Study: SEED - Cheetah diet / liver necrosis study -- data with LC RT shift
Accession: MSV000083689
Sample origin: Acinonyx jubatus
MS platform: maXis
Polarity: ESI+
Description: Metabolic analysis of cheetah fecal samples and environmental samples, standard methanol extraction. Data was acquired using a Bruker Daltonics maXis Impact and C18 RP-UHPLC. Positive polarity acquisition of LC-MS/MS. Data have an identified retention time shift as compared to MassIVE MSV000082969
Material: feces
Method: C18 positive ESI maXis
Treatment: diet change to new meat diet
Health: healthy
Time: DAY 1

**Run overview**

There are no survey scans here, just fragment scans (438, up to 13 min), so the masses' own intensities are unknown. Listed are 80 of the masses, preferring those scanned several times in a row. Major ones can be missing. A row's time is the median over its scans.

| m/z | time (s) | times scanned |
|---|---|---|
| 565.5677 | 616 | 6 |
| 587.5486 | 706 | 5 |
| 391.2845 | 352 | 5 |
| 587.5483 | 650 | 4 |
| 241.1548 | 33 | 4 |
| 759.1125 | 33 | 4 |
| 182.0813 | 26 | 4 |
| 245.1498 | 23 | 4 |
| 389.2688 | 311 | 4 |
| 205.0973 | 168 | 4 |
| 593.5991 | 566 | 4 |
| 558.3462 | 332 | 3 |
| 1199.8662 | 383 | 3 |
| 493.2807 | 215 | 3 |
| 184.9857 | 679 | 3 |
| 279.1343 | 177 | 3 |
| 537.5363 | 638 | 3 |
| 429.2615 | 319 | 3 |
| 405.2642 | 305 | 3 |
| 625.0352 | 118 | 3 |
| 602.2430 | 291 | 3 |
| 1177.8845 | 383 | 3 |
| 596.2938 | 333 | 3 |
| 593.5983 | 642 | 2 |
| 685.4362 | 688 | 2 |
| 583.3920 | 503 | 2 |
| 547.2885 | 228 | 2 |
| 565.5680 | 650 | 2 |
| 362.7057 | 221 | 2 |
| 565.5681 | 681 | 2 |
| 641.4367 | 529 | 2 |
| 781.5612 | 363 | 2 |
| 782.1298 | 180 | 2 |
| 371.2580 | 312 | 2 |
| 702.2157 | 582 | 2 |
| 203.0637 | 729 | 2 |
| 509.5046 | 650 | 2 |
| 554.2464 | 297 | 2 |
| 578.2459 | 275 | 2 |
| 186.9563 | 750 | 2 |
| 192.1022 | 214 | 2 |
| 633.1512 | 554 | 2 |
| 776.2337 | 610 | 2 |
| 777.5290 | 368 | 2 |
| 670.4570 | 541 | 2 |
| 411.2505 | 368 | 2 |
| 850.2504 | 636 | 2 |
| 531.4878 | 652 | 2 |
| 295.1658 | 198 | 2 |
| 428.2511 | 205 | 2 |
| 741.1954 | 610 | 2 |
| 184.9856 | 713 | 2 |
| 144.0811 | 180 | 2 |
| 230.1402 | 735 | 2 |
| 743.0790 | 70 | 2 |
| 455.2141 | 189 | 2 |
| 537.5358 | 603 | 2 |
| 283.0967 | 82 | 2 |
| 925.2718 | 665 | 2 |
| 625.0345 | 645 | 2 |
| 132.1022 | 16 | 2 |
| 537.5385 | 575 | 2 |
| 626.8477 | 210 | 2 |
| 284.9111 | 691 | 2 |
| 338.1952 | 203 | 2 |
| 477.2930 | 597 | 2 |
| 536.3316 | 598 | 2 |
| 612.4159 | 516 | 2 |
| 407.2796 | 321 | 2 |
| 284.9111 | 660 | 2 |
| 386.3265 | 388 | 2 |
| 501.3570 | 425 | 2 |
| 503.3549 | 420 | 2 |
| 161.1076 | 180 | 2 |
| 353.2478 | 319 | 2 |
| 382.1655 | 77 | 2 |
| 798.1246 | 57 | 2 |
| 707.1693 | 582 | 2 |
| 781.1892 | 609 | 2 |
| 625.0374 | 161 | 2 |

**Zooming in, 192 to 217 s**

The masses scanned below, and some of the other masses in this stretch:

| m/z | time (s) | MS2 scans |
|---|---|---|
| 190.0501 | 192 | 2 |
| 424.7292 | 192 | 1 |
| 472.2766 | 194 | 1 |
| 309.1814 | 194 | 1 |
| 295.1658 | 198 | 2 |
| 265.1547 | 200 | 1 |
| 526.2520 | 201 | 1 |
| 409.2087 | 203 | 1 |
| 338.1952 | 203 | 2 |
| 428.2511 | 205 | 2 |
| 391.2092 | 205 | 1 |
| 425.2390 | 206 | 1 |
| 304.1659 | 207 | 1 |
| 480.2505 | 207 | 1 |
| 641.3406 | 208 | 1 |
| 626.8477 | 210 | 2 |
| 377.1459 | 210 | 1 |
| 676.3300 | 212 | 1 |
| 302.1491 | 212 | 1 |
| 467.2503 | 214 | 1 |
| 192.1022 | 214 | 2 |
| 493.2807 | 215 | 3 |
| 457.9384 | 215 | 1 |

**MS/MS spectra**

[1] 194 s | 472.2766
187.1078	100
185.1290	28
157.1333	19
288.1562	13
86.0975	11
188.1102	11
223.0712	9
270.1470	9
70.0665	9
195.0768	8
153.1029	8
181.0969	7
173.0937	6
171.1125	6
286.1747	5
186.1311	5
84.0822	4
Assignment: Fragments: 187.1078 C8H15N2O3+, 185.1290 C9H17N2O2+, 157.1333 C8H17N2O+. C21H38N5O7+; most likely C21H37N5O7 as [M+H]+. No structure assigned. Estimated probability 0.93. Likely class: Polypeptides.
Candidates for C21H37N5O7 [M+H]+, with the chance of each: CC(C)CC(N)C(=O)NC(C)C(=O)NC(C(=O)N1CCCC1C(=O)NC(C)C(=O)O)C(C)O (in silico), p=0.08 | CCC(C)C(N)C(=O)NC(C)C(=O)NC(C(=O)N1CCCC1C(=O)NC(C)C(=O)O)C(C)O (in silico), p=0.03 | something else, p=0.89

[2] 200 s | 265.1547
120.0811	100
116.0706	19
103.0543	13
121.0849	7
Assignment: Assigned ions: 120.0811 C8H10N+, 116.0706 C5H10NO2+. C14H21N2O3+; most likely C14H20N2O3 as [M+H]+. No structure assigned. Estimated probability 0.98.

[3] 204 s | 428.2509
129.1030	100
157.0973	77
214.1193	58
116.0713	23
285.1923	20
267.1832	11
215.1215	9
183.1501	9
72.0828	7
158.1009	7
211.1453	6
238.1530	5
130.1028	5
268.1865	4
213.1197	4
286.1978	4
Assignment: Assigned ions: 214.1193 C9H16N3O3+, 157.0973 C7H13N2O2+, 129.1030 C6H13N2O+. Tentatively CC(C)C(NC(=O)CN)C(=O)NCC(=O)NC(C(=O)N1CCCC1C(=O)O)C(C)C or a related isomer (C19H33N5O6, [M+H]+). Estimated probability 0.61.

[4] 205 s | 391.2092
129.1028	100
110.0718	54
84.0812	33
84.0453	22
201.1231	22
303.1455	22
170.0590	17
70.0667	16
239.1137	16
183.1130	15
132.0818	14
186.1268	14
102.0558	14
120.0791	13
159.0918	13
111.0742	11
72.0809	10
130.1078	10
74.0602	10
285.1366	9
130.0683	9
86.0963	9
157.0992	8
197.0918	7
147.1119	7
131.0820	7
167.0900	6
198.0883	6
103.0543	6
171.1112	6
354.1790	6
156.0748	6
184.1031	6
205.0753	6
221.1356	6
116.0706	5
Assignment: Fragments with one fitting formula: 159.0918 C10H11N2+, 129.1028 C6H13N2O+, 102.0558 C4H8NO2+, 84.0812 C5H10N+, 72.0809 C4H10N+. Possible markers: 84.0812 (lysine or pipecolate immonium).

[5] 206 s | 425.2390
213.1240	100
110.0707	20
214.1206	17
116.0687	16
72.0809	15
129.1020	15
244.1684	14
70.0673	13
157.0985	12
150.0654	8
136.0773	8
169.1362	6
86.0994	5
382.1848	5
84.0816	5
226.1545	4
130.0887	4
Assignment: Best ion formula, uncertain: C20H33N4O6+. A better scan would help confirm this. Estimated probability 0.90.

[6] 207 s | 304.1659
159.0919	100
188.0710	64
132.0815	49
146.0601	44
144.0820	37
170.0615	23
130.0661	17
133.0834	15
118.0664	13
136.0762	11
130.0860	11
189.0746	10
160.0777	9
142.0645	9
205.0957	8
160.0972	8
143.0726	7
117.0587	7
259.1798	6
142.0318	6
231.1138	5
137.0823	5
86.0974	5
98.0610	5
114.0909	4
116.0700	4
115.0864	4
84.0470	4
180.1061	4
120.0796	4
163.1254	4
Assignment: Assigned product ions: 188.0710 C11H10NO2+, 159.0919 C10H11N2+. Tentatively Val-trp, CC(C)C(N)C(=O)NC(Cc1c[nH]c2ccccc12)C(=O)O or a related isomer (C16H21N3O3, [M+H]+). Estimated probability 0.60.

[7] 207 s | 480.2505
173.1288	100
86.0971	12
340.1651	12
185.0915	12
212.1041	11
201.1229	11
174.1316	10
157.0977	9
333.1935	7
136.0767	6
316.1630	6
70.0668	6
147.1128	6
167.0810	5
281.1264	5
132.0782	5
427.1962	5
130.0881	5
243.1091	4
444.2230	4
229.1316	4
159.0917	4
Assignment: Fragments with one fitting formula: 173.1288 C8H17N2O2+, 157.0977 C7H13N2O2+, 147.1128 C6H15N2O2+, 86.0971 C5H12N+.

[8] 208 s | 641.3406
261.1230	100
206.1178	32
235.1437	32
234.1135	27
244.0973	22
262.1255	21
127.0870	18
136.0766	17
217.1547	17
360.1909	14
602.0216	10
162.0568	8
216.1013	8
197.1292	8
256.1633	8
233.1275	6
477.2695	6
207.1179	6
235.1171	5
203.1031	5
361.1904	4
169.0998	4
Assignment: Fragments with one fitting formula: 136.0766 C8H10NO+, 127.0870 C6H11N2O+. Possible markers: 136.0766 (tyrosine immonium).

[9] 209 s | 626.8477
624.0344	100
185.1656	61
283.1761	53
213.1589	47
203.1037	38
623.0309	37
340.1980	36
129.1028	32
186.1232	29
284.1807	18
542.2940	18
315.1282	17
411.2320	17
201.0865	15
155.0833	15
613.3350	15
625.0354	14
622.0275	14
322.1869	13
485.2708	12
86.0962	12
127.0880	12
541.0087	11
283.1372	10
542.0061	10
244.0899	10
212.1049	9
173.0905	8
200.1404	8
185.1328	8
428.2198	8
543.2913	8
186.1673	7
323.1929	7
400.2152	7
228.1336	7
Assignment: Fragments with one fitting formula: 129.1028 C6H13N2O+, 86.0962 C5H12N+.

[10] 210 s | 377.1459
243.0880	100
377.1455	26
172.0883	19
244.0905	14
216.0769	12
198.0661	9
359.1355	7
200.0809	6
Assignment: Fragment formulas: 359.1355 C17H19N4O5+, 243.0880 C12H11N4O2+, 198.0661 C11H8N3O+. C17H20N4O6, seen as [M+H]+. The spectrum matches Riboflavin, Cc1cc2nc3c(=O)[nH]c(=O)nc-3n(CC(O)C(O)C(O)CO)c2cc1C (MSI level 2).

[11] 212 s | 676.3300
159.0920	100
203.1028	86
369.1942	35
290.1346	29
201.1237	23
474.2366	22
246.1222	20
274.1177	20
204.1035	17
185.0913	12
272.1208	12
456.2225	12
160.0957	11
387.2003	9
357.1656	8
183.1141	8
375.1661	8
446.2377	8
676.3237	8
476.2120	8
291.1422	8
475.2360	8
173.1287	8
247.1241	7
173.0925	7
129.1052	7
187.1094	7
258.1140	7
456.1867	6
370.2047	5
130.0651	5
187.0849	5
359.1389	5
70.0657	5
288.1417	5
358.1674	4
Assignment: C31H46N7O10+; most likely C31H45N7O10 as [M+H]+. No structure assigned. Estimated probability 0.98.
Candidates for C31H45N7O10 [M+H]+, with the chance of each: CC(C)C(N)C(=O)NC(C(=O)NC(Cc1c[nH]c2ccccc12)C(=O)NC(CO)C(=O)N1CCCC1C(=O)NC(CO)C(=O)O)C(C)O (in silico), p=0.19 | something else, p=0.81

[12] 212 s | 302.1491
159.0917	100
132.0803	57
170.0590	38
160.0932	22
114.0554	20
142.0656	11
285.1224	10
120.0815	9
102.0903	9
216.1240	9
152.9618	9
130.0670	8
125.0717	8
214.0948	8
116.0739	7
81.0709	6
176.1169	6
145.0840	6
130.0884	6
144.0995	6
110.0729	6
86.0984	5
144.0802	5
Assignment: Neutral losses: NH3 to 285.1224. Tentatively trp-pro, NC(Cc1c[nH]c2ccccc12)C(=O)N1CCCC1C(=O)O or a related isomer (C16H19N3O3, [M+H]+). Estimated probability 0.66. Likely class: Carboxylic acids and derivatives. A better scan would help confirm this.

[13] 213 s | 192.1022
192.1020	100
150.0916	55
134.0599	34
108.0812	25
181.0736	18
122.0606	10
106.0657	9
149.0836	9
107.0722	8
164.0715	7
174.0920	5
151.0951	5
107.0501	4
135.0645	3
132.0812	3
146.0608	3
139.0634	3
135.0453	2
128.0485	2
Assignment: Assigned ions: 150.0916 C9H12NO+, 134.0599 C8H8NO+. Ion formula C11H14NO2+; adduct and structure open. Estimated probability 1.00.

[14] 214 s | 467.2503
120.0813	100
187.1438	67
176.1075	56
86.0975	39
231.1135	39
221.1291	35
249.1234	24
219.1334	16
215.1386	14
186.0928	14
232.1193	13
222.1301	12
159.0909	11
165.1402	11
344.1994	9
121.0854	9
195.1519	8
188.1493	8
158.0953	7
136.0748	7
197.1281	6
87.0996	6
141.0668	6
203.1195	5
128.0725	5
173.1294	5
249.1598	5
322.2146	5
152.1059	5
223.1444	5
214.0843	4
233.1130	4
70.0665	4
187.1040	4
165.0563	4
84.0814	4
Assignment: Peaks explained: 187.1438 C9H19N2O2+, 176.1075 C11H14NO+, 120.0813 C8H10N+. C22H35N4O7+; most likely C22H34N4O7 as [M+H]+. No structure assigned. Estimated probability 0.99.
Candidates for C22H34N4O7 [M+H]+, with the chance of each: CC(C)CC(NC(=O)C(NC(=O)C(N)Cc1ccccc1)C(C)O)C(=O)NC(CO)C(=O)O (in silico), p=0.16 | CCC(C)C(NC(=O)C(NC(=O)C(N)Cc1ccccc1)C(C)O)C(=O)NC(CO)C(=O)O (in silico), p=0.07 | something else, p=0.77

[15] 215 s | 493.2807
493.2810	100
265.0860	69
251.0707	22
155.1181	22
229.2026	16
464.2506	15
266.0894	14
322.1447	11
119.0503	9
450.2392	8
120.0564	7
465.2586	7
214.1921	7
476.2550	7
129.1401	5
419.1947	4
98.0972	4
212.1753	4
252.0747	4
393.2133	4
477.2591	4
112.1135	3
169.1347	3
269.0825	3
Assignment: Neutral losses: NH3 to 476.2550. Assigned product ions: 265.0860 C17H13O3+, 251.0707 C16H11O3+, 155.1181 C8H15N2O+. Tentatively O=C1C2c3cc(ccc3OC2c2ccc(O)cc2)C2CC(O)=NCCCN1CCCCNCCCN2 or a related isomer (C28H36N4O4, [M+H]+). Estimated probability 0.51.
Candidates for C28H36N4O4 [M+H]+, with the chance of each: O=C1C2c3cc(ccc3OC2c2ccc(O)cc2)C2CC(O)=NCCCN1CCCCNCCCN2, p=0.35 | O=C1CC2NCCCNCCCCN(CCCN1)C(=O)C=Cc1ccc(O)c(c1)Oc1ccc2cc1, p=0.12 | O=C1CC2NCCCNCCCCN(CCCN1)C(=O)C1c3c(cccc32)OC1c1ccc(O)cc1, p=0.11 | O=C1CC2NCCCCNCCCN(CCCN1)C(=O)C1c3cc2ccc3OC1c1ccc(O)cc1, p=0.06 | something else, p=0.36

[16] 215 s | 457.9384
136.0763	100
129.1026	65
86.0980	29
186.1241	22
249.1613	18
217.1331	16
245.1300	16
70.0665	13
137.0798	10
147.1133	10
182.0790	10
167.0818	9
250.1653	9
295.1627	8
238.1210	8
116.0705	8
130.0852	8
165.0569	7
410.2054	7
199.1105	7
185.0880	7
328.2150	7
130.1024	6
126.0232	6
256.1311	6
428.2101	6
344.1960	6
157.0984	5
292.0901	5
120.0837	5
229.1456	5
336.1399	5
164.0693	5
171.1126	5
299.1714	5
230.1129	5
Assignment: Fragments with one fitting formula: 167.0818 C8H11N2O2+, 147.1133 C6H15N2O2+, 136.0763 C8H10NO+, 129.1026 C6H13N2O+, 116.0705 C5H10NO2+. Possible markers: 136.0763 (tyrosine immonium).

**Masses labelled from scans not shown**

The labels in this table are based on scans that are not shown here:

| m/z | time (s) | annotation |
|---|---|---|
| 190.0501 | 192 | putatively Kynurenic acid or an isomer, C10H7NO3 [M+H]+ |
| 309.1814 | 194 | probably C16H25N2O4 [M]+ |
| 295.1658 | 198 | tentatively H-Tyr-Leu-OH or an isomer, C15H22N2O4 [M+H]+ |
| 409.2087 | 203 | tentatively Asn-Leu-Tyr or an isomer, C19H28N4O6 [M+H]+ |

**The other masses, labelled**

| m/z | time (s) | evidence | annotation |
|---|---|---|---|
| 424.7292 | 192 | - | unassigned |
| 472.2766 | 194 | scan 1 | probably C21H37N5O7 [M+H]+ |
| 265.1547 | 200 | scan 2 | probably C14H20N2O3 [M+H]+ |
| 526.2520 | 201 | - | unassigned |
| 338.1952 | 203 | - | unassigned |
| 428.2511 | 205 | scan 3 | tentatively CC(C)C(NC(=O)CN)C(=O)NCC(=O)NC(C(=O)N1CCCC1C(=O)O)C(C)C or an isomer, C19H33N5O6 [M+H]+ |
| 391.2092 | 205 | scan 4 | unassigned |
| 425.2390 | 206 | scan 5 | tentatively C20H33N4O6+ |
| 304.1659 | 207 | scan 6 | tentatively Val-trp or an isomer, C16H21N3O3 [M+H]+ |
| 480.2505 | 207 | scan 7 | unassigned |
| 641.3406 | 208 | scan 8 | unassigned |
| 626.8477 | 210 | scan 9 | unassigned |
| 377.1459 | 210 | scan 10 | putatively Riboflavin, C17H20N4O6 [M+H]+ |
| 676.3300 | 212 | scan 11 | probably C31H45N7O10 [M+H]+ |
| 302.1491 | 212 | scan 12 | tentatively trp-pro or an isomer, C16H19N3O3 [M+H]+ |
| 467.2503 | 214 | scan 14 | probably C22H34N4O7 [M+H]+ |
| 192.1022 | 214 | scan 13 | C11H14NO2+ |
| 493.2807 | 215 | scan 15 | tentatively O=C1C2c3cc(ccc3OC2c2ccc(O)cc2)C2CC(O)=NCCCN1CCCCNCCCN2 or an isomer, C28H36N4O4 [M+H]+ |
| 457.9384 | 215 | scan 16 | unassigned |